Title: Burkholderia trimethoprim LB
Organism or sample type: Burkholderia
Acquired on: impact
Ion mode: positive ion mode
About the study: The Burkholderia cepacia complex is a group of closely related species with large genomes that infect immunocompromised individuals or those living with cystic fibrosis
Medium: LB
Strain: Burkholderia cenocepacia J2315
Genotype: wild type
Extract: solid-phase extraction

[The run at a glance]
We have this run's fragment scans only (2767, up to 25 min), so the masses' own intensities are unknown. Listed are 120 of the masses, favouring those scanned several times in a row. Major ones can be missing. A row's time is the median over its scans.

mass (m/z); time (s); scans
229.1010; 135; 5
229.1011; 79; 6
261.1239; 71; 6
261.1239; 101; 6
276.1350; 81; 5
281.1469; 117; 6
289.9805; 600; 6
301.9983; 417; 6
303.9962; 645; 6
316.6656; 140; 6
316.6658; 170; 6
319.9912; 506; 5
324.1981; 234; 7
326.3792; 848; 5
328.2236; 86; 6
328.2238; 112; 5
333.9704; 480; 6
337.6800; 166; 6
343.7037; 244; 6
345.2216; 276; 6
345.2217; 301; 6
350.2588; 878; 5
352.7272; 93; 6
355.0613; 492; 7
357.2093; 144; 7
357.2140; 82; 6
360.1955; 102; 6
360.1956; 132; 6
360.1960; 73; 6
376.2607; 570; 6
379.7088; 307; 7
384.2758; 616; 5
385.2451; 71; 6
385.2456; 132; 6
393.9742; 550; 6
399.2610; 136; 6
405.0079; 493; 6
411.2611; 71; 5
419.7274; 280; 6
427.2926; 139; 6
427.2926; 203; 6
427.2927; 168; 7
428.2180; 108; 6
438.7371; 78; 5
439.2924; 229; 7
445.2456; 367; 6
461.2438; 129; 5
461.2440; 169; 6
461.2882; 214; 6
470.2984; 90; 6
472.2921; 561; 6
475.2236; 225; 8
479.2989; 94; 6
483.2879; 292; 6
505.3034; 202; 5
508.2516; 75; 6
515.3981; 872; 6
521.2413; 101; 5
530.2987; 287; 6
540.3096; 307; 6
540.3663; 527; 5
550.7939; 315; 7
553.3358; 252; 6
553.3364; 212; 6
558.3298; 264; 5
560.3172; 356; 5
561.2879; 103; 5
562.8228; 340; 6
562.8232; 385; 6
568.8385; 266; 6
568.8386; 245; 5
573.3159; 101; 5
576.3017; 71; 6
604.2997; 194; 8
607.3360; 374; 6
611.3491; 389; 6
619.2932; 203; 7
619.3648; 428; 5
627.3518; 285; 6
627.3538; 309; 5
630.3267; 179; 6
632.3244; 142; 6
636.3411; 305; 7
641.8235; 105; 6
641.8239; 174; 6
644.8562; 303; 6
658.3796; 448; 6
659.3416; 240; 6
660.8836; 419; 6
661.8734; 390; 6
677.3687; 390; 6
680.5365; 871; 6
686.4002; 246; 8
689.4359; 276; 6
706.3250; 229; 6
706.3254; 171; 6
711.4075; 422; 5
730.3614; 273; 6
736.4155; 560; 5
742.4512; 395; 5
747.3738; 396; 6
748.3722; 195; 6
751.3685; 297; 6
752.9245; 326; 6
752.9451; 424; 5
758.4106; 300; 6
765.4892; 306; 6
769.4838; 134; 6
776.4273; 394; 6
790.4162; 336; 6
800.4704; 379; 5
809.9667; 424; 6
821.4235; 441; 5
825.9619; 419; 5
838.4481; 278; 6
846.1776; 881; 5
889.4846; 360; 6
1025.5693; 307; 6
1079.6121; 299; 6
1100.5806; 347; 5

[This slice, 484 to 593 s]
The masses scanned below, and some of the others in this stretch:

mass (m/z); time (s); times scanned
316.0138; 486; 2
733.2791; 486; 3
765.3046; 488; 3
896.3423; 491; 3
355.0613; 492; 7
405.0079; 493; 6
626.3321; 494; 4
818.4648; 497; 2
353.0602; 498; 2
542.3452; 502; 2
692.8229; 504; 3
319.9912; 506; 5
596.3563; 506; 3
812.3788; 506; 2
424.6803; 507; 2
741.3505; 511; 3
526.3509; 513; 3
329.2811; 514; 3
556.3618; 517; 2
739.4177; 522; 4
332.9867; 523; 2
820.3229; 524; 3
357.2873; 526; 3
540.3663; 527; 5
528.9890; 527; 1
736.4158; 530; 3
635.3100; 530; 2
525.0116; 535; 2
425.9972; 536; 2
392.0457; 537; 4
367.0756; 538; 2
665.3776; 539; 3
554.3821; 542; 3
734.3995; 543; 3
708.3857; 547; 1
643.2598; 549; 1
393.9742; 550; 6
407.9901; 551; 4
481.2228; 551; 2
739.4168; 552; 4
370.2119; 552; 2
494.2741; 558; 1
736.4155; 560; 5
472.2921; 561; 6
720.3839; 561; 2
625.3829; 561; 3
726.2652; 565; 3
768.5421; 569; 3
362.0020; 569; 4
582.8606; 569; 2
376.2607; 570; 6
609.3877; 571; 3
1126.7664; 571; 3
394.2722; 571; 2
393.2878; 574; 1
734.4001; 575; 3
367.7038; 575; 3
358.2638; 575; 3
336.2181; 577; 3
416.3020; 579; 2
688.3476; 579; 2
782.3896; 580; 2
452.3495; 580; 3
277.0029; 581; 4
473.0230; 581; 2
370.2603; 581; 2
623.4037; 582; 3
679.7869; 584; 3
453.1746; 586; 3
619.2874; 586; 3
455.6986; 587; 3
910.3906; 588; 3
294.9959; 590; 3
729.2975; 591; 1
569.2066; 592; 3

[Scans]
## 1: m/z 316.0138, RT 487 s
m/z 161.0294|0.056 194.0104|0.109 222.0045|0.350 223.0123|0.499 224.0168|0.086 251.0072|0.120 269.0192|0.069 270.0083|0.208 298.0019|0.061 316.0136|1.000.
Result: Losses from the precursor: H2O to 298.0019, CH2O2 to 270.0083. No confident formula. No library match.

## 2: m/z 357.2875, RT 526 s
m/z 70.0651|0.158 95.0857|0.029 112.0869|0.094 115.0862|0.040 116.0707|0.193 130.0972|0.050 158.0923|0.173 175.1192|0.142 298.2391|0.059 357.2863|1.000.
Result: Level 2: Arg-C12:0 | C18H36N4O3 | [M+H]+ | CCCCCCCCCCCC(=O)NC(CCCNC(=N)N)C(=O)O Chain, branch and double-bond positions are not determined. Class: Organic acids and derivatives > Carboxylic acids and derivatives.
Peaks:
70.0651 C4H8N+
95.0857 C7H11+
112.0869 C5H10N3+
115.0862 C5H11N2O+
116.0707 C5H10NO2+
130.0972 C5H12N3O+
158.0923 C6H12N3O2+
175.1192 C6H15N4O2+
357.2863 C18H37N4O3+ precursor

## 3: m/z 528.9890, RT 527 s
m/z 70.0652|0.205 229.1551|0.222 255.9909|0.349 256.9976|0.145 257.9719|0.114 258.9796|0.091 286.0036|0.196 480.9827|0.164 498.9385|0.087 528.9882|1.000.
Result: Losses from the precursor: CH4S to 480.9827. Low-mass fragments fit 70.0652 C4H8N+. Possible markers: 70.0652 (proline immonium). No confident formula. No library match.

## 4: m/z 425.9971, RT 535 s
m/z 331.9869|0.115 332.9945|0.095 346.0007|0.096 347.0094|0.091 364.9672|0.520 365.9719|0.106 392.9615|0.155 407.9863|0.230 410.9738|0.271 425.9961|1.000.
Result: Reads as inorganic or metal-containing ion. (p = 0.80)

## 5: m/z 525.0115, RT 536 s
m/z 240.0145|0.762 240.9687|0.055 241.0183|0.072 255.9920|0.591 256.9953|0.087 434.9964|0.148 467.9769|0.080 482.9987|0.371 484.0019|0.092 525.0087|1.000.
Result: Losses from the precursor: C2H2O to 482.9987. No confident formula. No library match.

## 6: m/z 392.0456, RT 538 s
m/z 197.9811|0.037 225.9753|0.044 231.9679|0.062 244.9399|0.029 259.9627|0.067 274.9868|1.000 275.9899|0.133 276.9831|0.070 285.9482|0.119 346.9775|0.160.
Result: Reads as inorganic or metal-containing ion. (p = 0.80)

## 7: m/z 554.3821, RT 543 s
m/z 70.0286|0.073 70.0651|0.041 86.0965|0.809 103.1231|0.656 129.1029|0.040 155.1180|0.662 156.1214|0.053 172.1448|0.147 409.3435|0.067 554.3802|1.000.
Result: Low-mass fragments fit 155.1180 C8H15N2O+, 103.1231 C5H15N2+, 86.0965 C5H12N+, 70.0651 C4H8N+, 70.0286 C3H4NO+. Possible markers: 86.0965 (leucine or isoleucine immonium). Candidate ion formulas, none certain: C29H52N3O7+, score 0.22. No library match.

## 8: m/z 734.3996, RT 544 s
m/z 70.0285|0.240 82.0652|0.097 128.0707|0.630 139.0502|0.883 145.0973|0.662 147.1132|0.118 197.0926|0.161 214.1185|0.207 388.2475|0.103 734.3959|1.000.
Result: Low-mass fragments fit 147.1132 C6H15N2O2+, 145.0973 C6H13N2O2+, 139.0502 C6H7N2O2+, 128.0707 C6H10NO2+, 82.0652 C5H8N+, 70.0285 C3H4NO+. No confident formula. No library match.

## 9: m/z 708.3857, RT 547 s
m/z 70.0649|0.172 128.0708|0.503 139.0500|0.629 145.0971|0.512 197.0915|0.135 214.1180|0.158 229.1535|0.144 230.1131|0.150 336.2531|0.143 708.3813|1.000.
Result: Low-mass fragments fit 145.0971 C6H13N2O2+, 139.0500 C6H7N2O2+, 128.0708 C6H10NO2+, 70.0649 C4H8N+. Possible markers: 70.0649 (proline immonium). No confident formula. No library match.

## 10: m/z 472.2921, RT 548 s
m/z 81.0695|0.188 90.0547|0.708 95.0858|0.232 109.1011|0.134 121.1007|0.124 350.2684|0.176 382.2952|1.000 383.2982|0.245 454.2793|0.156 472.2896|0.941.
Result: The ion is C24H42NO8+. (p = 0.94). Likely class: Carboxylic acids and derivatives.
Peaks:
81.0695 C6H9+
90.0547 C3H8NO2+
95.0858 C7H11+
109.1011 C8H13+
121.1007 C9H13+
350.2684 C21H36NO3+
382.2952 C22H40NO4+
454.2793 C24H40NO7+
472.2896 C24H42NO8+ precursor

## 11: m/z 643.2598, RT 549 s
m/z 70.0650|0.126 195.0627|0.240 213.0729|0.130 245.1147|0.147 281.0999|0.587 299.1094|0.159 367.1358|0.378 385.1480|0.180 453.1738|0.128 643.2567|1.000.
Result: Low-mass fragments fit 70.0650 C4H8N+. Possible markers: 70.0650 (proline immonium). No confident formula. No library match.

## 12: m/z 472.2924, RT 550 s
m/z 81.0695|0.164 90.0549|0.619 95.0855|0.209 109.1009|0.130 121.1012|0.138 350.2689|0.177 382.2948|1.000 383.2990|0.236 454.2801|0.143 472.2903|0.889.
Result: Likely formula C24H41NO8 ([M+H]+, ion C24H42NO8+). (p = 0.85). Likely class: Carboxylic acids and derivatives.
Peaks:
81.0695 C6H9+
90.0549 C3H8NO2+
95.0855 C7H11+
109.1009 C8H13+
121.1012 C9H13+
350.2689 C21H36NO3+
382.2948 C22H40NO4+
454.2801 C24H40NO7+
472.2903 C24H42NO8+ precursor

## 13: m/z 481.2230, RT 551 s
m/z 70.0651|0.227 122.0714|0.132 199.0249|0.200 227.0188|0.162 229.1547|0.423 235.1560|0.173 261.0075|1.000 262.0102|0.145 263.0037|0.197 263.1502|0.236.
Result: Low-mass fragments fit 122.0714 C6H8N3+, 70.0651 C4H8N+. Possible markers: 70.0651 (proline immonium). No confident formula. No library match.

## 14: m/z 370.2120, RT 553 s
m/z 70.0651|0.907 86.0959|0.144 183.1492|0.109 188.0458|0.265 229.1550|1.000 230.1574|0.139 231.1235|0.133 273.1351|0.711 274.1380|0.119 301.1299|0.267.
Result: Low-mass fragments fit 86.0959 C5H12N+, 70.0651 C4H8N+. Possible markers: 70.0651 (proline immonium). No confident formula. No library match.

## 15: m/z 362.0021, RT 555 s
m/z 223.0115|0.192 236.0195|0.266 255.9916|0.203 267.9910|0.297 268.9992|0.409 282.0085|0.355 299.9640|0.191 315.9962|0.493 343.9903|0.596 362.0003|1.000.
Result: Reads as metal adduct ion. (p = 0.61)

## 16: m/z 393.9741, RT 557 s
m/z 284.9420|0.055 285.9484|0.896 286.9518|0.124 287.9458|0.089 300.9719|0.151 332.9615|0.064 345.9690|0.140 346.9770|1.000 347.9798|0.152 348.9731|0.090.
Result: Reads as inorganic or metal-containing ion. (p = 0.80)

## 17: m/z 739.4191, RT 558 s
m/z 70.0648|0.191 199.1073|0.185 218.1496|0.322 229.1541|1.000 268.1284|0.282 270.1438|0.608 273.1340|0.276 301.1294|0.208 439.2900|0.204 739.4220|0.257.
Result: Best ion formula, uncertain: C37H55N8O8+. A better scan would help confirm this. (p = 0.57).
Peaks:
70.0648 C4H8N+
199.1073 C9H15N2O3+
218.1496 C9H20N3O3+
229.1541 C11H21N2O3+
268.1284 C12H18N3O4+
270.1438 C12H20N3O4+
301.1294 C15H17N4O3+
739.4220 C37H55N8O8+ precursor

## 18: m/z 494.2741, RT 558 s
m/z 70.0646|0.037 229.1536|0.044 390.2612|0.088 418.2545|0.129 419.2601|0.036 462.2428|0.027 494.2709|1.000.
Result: Appears at about the same time as scan 12, and the two masses fit one molecule, C24H41NO8, as [M+H]+ there and [M+Na]+ here. That would make the ion C24H41NNaO8+.
Peaks:
70.0646 C4H8N+
390.2612 C21H37NNaO4+
418.2545 C22H37NNaO5+
494.2709 C24H41NNaO8+ precursor

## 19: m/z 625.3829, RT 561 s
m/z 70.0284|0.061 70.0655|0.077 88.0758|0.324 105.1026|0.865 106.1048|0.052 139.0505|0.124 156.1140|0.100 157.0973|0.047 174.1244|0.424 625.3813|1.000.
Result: Low-mass fragments fit 157.0973 C7H13N2O2+, 139.0505 C6H7N2O2+, 105.1026 C4H13N2O+, 88.0758 C4H10NO+, 70.0655 C4H8N+, 70.0284 C3H4NO+. Candidate ion formulas, none certain: C31H53N4O9+, score 0.12. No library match.

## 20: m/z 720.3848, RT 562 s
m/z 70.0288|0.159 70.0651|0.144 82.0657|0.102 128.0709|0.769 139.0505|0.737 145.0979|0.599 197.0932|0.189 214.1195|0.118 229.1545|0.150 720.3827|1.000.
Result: Low-mass fragments fit 139.0505 C6H7N2O2+, 128.0709 C6H10NO2+, 82.0657 C5H8N+, 70.0651 C4H8N+, 70.0288 C3H4NO+. Possible markers: 70.0651 (proline immonium). No confident formula. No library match.

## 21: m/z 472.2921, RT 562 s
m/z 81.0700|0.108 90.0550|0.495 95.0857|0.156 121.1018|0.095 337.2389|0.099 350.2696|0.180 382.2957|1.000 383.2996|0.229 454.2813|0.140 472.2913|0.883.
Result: The ion is C24H42NO8+. (p = 0.94). Likely class: Carboxylic acids and derivatives.
Peaks:
81.0700 C6H9+
90.0550 C3H8NO2+
95.0857 C7H11+
121.1018 C9H13+
350.2696 C21H36NO3+
382.2957 C22H40NO4+
454.2813 C24H40NO7+
472.2913 C24H42NO8+ precursor

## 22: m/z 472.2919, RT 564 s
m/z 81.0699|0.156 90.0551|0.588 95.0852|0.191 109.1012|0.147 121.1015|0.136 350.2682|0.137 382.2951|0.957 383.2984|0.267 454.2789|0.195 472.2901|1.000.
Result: The ion is C24H42NO8+. (p = 0.94). Likely class: Carboxylic acids and derivatives.
Peaks:
81.0699 C6H9+
90.0551 C3H8NO2+
95.0852 C7H11+
109.1012 C8H13+
121.1015 C9H13+
350.2682 C21H36NO3+
382.2951 C22H40NO4+
454.2789 C24H40NO7+
472.2901 C24H42NO8+ precursor

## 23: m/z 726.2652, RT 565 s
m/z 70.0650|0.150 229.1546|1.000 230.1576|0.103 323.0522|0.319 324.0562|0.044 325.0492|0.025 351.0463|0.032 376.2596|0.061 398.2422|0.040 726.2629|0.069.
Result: Low-mass fragments fit 70.0650 C4H8N+. No confident formula. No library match.

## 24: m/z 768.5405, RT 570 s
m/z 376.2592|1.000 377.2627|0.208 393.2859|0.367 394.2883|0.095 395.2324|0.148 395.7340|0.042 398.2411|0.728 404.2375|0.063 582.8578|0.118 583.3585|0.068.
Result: [2M+NH4]+ of C21H33N3O3; best candidate, uncertain: CC(C)(C)C(=O)Nc1cc(NC(=O)C(C)(C)C)cc(NC(=O)C(C)(C)C)c1. Another ion of the same compound would help confirm this. (p = 0.61).
Peaks:
376.2592 C21H34N3O3+
393.2859 C21H37N4O3+
395.2324 C24H31N2O3+
404.2375 C30H30N+
583.3585 C31H47N6O5+

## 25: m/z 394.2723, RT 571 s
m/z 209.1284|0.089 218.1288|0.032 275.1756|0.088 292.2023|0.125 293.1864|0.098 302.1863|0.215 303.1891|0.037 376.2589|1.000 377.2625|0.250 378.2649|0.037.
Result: Likely formula C21H35N3O4 ([M+H]+, ion C21H36N3O4+). (p = 0.81).
Structure candidates for C21H35N3O4 [M+H]+, most likely first:
CC(C)(C)C(=O)NCC1OC(Cc2cc(CN3CCCCC3)on2)CCC1O (in silico) (0.10)
not listed (0.90)
Peaks:
209.1284 C11H17N2O2+
275.1756 C16H23N2O2+
292.2023 C16H26N3O2+
293.1864 C16H25N2O3+
302.1863 C19H26O3+•
376.2589 C21H34N3O3+

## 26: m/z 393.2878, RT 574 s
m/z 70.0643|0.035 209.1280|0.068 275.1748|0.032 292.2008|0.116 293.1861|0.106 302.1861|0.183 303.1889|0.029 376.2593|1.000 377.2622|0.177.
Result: [M+NH4]+ of C21H33N3O3; best candidate, uncertain: CC(C)(C)C(=O)Nc1cc(NC(=O)C(C)(C)C)cc(NC(=O)C(C)(C)C)c1. (p = 0.51). Likely class: Benzene and substituted derivatives.
Structure candidates for C21H33N3O3 [M+NH4]+, most likely first:
CC(C)(C)C(=O)Nc1cc(NC(=O)C(C)(C)C)cc(NC(=O)C(C)(C)C)c1 (0.51)
N-[3,5-bis(2-methylbutanoylamino)phenyl]-2-methylbutanamide, CCC(C)C(=O)Nc1cc(NC(=O)C(C)CC)cc(NC(=O)C(C)CC)c1 (0.05)
not listed (0.44)
Peaks:
209.1280 C11H17N2O2+
292.2008 C16H26N3O2+
293.1861 C16H25N2O3+
376.2593 C21H34N3O3+

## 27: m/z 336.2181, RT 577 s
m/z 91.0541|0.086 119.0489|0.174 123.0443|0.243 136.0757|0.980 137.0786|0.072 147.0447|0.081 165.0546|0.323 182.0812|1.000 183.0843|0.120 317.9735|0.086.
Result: Level 2: C10:0 N-Acyl Tyrosine | C19H29NO4 | [M+H]+ | C(CCCCCC)CCC(=O)NC(Cc1ccc(O)cc1)C(=O)O Isomers are not excluded. Compound class: Organic acids and derivatives > Carboxylic acids and derivatives.
Peaks:
91.0541 C7H7+ benzyl/tropylium
119.0489 C8H7O+
123.0443 C7H7O2+
136.0757 C8H10NO+ tyrosine immonium
147.0447 C9H7O2+
165.0546 C9H9O3+ from *C(Cc1ccc(O)cc1)C(=O)O
182.0812 C9H12NO3+ from *NC(Cc1ccc(O)cc1)C(=O)O

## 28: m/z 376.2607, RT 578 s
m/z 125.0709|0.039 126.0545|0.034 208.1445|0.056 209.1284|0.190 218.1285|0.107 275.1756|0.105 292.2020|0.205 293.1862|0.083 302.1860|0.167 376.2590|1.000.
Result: Comes out with scan 24, and the two masses fit one molecule, C21H33N3O3, as [2M+NH4]+ there and [M+H]+ here. The ion is then C21H34N3O3+.
Peaks:
125.0709 C6H9N2O+
126.0545 C6H8NO2+
208.1445 C11H18N3O+
209.1284 C11H17N2O2+
218.1285 C12H16N3O+
275.1756 C16H23N2O2+
292.2020 C16H26N3O2+
293.1862 C16H25N2O3+
302.1860 C17H24N3O2+
376.2590 C21H34N3O3+ precursor

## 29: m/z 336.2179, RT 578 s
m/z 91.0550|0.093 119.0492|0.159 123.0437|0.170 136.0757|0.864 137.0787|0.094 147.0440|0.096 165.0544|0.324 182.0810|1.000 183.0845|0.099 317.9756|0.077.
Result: Putatively C10:0 N-Acyl Tyrosine (C19H29NO4, [M+H]+): C(=O)(CCCCCCCCC)NC(Cc1ccc(O)cc1)C(=O)O. Belongs to Organic acids and derivatives / Carboxylic acids and derivatives.
Peaks:
91.0550 C7H7+ benzyl/tropylium
119.0492 C8H7O+
123.0437 C7H7O2+
136.0757 C8H10NO+ tyrosine immonium
147.0440 C9H7O2+
165.0544 C9H9O3+ from *C(Cc1ccc(O)cc1)C(=O)O
182.0810 C9H12NO3+ from *NC(Cc1ccc(O)cc1)C(=O)O

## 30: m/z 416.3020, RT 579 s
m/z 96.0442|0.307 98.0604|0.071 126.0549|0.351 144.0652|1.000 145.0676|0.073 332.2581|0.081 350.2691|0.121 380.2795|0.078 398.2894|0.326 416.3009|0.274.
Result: Best ion formula, uncertain: C22H42NO6+. (p = 0.66).
Peaks:
96.0442 C5H6NO+
98.0604 C5H8NO+
126.0549 C6H8NO2+
144.0652 C6H10NO3+
332.2581 C21H34NO2+
350.2691 C21H36NO3+
380.2795 C22H38NO4+
398.2894 C22H40NO5+
416.3009 C22H42NO6+ precursor

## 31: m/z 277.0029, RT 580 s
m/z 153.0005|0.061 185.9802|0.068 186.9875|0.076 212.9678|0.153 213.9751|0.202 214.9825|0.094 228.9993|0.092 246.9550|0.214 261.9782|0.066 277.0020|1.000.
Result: Likely formula C10H12O3S3 ([M+H]+, ion C10H13O3S3+). (p = 0.96).
Peaks:
153.0005 C7H5O2S+
185.9802 C7H6O2S2+•
186.9875 C7H7O2S2+
212.9678 C8H5O3S2+
213.9751 C8H6O3S2+•
214.9825 C8H7O3S2+
228.9993 C9H9O3S2+
246.9550 C8H7O3S3+
261.9782 C9H10O3S3+•
277.0020 C10H13O3S3+ precursor

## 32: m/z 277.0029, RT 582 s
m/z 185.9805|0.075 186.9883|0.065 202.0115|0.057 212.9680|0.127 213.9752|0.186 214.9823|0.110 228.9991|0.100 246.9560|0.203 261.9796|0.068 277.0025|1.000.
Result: Likely formula C10H12O3S3 ([M+H]+, ion C10H13O3S3+). (p = 0.96).
Peaks:
185.9805 C7H6O2S2+•
186.9883 C7H7O2S2+
202.0115 C8H10O2S2+•
212.9680 C8H5O3S2+
213.9752 C8H6O3S2+•
214.9823 C8H7O3S2+
228.9991 C9H9O3S2+
246.9560 C8H7O3S3+
277.0025 C10H13O3S3+ precursor

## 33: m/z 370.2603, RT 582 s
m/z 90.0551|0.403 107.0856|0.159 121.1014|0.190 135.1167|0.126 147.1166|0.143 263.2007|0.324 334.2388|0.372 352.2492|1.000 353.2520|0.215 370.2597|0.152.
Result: The ion is C20H36NO5+. (p = 0.99).
Peaks:
90.0551 C3H8NO2+
107.0856 C8H11+
121.1014 C9H13+
135.1167 C10H15+
147.1166 C11H15+
263.2007 C17H27O2+
352.2492 C20H34NO4+
370.2597 C20H36NO5+ precursor

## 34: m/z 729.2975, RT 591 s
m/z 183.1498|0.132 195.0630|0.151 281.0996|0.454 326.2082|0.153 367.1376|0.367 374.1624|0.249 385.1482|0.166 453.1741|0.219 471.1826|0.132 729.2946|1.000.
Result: No confident formula. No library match.

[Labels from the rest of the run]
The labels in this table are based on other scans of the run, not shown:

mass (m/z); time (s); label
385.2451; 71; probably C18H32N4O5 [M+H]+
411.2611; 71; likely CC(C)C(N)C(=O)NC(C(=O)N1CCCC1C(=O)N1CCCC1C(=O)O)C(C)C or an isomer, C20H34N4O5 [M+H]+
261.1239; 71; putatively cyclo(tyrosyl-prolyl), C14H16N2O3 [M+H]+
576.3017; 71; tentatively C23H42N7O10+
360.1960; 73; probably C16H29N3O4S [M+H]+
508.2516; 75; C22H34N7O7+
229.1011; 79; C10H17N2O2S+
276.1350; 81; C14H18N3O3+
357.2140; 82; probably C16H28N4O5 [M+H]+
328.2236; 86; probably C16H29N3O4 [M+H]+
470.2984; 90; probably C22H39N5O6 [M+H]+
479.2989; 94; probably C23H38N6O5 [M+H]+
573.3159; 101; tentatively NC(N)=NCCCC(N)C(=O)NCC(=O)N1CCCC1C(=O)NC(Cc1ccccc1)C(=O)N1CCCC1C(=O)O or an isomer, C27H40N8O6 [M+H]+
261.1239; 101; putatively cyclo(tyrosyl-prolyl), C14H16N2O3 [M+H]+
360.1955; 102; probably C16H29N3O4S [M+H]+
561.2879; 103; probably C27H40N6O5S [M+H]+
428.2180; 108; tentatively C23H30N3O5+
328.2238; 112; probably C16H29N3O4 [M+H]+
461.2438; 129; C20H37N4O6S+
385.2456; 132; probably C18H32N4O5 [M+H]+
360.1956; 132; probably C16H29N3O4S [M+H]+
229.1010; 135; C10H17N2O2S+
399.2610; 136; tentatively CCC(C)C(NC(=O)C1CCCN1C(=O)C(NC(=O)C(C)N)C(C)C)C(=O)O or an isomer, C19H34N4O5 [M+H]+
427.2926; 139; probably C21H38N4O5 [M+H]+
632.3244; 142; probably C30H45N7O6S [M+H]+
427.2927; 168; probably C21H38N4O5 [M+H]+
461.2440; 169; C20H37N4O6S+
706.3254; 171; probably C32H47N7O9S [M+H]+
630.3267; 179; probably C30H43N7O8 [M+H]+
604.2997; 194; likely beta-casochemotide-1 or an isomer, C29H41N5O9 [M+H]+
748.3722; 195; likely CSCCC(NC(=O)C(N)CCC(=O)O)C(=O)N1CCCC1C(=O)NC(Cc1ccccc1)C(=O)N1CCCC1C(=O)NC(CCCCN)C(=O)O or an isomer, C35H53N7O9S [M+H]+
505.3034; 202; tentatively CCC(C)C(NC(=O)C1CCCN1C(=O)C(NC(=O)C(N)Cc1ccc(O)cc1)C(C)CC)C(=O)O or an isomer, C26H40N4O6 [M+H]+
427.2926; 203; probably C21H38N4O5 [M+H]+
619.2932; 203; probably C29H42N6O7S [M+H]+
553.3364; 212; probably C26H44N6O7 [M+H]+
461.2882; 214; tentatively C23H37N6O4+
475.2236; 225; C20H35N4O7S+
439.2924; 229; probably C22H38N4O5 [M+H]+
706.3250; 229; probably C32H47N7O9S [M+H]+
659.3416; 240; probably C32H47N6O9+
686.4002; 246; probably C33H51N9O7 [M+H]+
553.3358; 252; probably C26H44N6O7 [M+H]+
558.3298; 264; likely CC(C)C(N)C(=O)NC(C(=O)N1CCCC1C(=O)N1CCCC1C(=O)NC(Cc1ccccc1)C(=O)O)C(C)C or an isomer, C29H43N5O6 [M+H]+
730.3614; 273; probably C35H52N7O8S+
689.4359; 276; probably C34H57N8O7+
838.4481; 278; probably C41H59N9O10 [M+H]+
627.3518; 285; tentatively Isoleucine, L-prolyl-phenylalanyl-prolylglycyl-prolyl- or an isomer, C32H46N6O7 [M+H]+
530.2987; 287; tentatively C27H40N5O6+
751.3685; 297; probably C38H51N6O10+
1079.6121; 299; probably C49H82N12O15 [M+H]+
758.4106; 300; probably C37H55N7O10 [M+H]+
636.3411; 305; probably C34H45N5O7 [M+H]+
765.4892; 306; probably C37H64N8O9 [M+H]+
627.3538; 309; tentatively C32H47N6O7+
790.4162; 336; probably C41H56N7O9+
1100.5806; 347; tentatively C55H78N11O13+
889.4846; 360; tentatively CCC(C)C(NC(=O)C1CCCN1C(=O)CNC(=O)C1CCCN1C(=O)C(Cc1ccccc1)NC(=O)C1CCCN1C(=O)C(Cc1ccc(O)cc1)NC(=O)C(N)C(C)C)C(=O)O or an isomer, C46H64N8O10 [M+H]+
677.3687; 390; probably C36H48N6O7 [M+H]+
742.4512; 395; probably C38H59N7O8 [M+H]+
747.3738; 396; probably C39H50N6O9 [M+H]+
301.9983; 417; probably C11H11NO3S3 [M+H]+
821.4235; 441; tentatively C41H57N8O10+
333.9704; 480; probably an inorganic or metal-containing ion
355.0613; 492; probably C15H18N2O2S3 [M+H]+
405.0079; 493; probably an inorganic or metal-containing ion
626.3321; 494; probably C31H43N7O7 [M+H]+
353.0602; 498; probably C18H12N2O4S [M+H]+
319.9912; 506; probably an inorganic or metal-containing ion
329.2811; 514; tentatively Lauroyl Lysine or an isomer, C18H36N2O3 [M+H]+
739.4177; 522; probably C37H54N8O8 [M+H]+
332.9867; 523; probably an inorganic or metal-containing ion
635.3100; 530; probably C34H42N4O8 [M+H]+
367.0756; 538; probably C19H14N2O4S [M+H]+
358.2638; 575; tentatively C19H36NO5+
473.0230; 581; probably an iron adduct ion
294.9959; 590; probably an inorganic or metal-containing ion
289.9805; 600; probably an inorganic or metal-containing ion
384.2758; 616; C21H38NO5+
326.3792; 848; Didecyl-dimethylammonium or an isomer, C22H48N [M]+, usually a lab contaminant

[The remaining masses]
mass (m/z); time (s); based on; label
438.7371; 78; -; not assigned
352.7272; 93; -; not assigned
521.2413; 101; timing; probably [2M+H]+ of the molecule that gives 261.1239 (putatively cyclo(tyrosyl-prolyl))
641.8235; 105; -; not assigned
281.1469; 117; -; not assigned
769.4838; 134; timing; probably [2M+H]+ of the molecule that gives 385.2456 (C18H32N4O5)
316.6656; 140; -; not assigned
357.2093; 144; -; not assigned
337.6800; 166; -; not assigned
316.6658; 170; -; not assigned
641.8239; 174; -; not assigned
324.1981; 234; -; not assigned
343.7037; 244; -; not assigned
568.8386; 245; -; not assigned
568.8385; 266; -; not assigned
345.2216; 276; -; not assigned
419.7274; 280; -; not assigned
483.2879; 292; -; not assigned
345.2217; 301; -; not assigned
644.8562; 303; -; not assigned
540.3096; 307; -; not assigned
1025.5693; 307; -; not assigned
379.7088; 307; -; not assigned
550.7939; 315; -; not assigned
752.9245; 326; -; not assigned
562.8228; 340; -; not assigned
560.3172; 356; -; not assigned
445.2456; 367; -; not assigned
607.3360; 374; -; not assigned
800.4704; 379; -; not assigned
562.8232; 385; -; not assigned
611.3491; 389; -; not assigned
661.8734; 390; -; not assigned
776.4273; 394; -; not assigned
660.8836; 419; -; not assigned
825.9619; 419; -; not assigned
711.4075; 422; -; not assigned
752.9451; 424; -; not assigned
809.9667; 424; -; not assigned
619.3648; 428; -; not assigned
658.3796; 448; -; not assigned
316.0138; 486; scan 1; not assigned
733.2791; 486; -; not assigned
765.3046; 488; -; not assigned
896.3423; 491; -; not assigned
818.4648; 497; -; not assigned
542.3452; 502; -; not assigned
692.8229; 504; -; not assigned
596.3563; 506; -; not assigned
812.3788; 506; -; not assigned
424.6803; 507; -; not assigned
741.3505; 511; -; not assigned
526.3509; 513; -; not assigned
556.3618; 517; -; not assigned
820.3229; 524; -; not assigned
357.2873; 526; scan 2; putatively Arg-C12:0 or an isomer, C18H36N4O3 [M+H]+
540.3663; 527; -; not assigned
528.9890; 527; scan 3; not assigned
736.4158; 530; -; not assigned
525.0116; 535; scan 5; not assigned
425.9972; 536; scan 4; probably an inorganic or metal-containing ion
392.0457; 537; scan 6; probably an inorganic or metal-containing ion
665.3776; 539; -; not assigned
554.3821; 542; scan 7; not assigned
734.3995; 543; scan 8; not assigned
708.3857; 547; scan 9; not assigned
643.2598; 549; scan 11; not assigned
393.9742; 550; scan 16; probably an inorganic or metal-containing ion
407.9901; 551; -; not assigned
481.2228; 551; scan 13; not assigned
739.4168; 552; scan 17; tentatively C37H55N8O8+
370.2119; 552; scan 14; not assigned
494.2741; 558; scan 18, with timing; probably [M+Na]+ of the molecule that gives 472.2921 (C24H41NO8)
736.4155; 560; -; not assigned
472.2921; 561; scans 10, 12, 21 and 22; probably C24H41NO8 [M+H]+
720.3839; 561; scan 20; not assigned
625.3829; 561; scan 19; not assigned
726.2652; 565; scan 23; not assigned
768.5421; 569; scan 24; tentatively CC(C)(C)C(=O)Nc1cc(NC(=O)C(C)(C)C)cc(NC(=O)C(C)(C)C)c1, C21H33N3O3 [2M+NH4]+, usually a lab contaminant
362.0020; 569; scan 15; probably a metal adduct ion
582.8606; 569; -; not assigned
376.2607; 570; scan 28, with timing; probably [M+H]+ of the molecule that gives 393.2878 (C21H33N3O3), usually a lab contaminant
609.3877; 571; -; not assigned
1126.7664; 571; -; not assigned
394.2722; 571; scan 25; probably C21H35N3O4 [M+H]+
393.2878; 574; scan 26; tentatively CC(C)(C)C(=O)Nc1cc(NC(=O)C(C)(C)C)cc(NC(=O)C(C)(C)C)c1, C21H33N3O3 [M+NH4]+, usually a lab contaminant
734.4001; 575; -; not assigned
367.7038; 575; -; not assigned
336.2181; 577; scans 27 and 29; putatively C10:0 N-Acyl Tyrosine, C19H29NO4 [M+H]+
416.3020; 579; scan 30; tentatively C22H42NO6+
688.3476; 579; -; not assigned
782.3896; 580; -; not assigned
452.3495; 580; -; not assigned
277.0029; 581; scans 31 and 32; probably C10H12O3S3 [M+H]+
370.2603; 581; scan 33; C20H36NO5+
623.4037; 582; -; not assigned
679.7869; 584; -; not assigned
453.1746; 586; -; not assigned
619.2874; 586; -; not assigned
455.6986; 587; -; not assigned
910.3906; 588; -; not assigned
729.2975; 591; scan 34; not assigned
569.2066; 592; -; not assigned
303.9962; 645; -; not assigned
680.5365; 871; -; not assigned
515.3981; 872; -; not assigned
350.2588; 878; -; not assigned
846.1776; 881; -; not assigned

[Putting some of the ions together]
- At 101 s, 2 masses probably come from one molecule, putatively cyclo(tyrosyl-prolyl) (C14H16N2O3): 261.1239 [M+H]+ and 521.2413 [2M+H]+.
- At 132 s, 2 masses probably come from one molecule, C18H32N4O5: 385.2456 [M+H]+ and 769.4838 [2M+H]+.
- At 561 s, 2 masses probably come from one molecule, C24H41NO8: 472.2921 [M+H]+ and 494.2741 [M+Na]+.
- At 574 s, 2 masses probably come from one molecule, tentatively CC(C)(C)C(=O)Nc1cc(NC(=O)C(C)(C)C)cc(NC(=O)C(C)(C)C)c1 (C21H33N3O3), usually a lab contaminant: 393.2878 [M+NH4]+ and 376.2607 [M+H]+.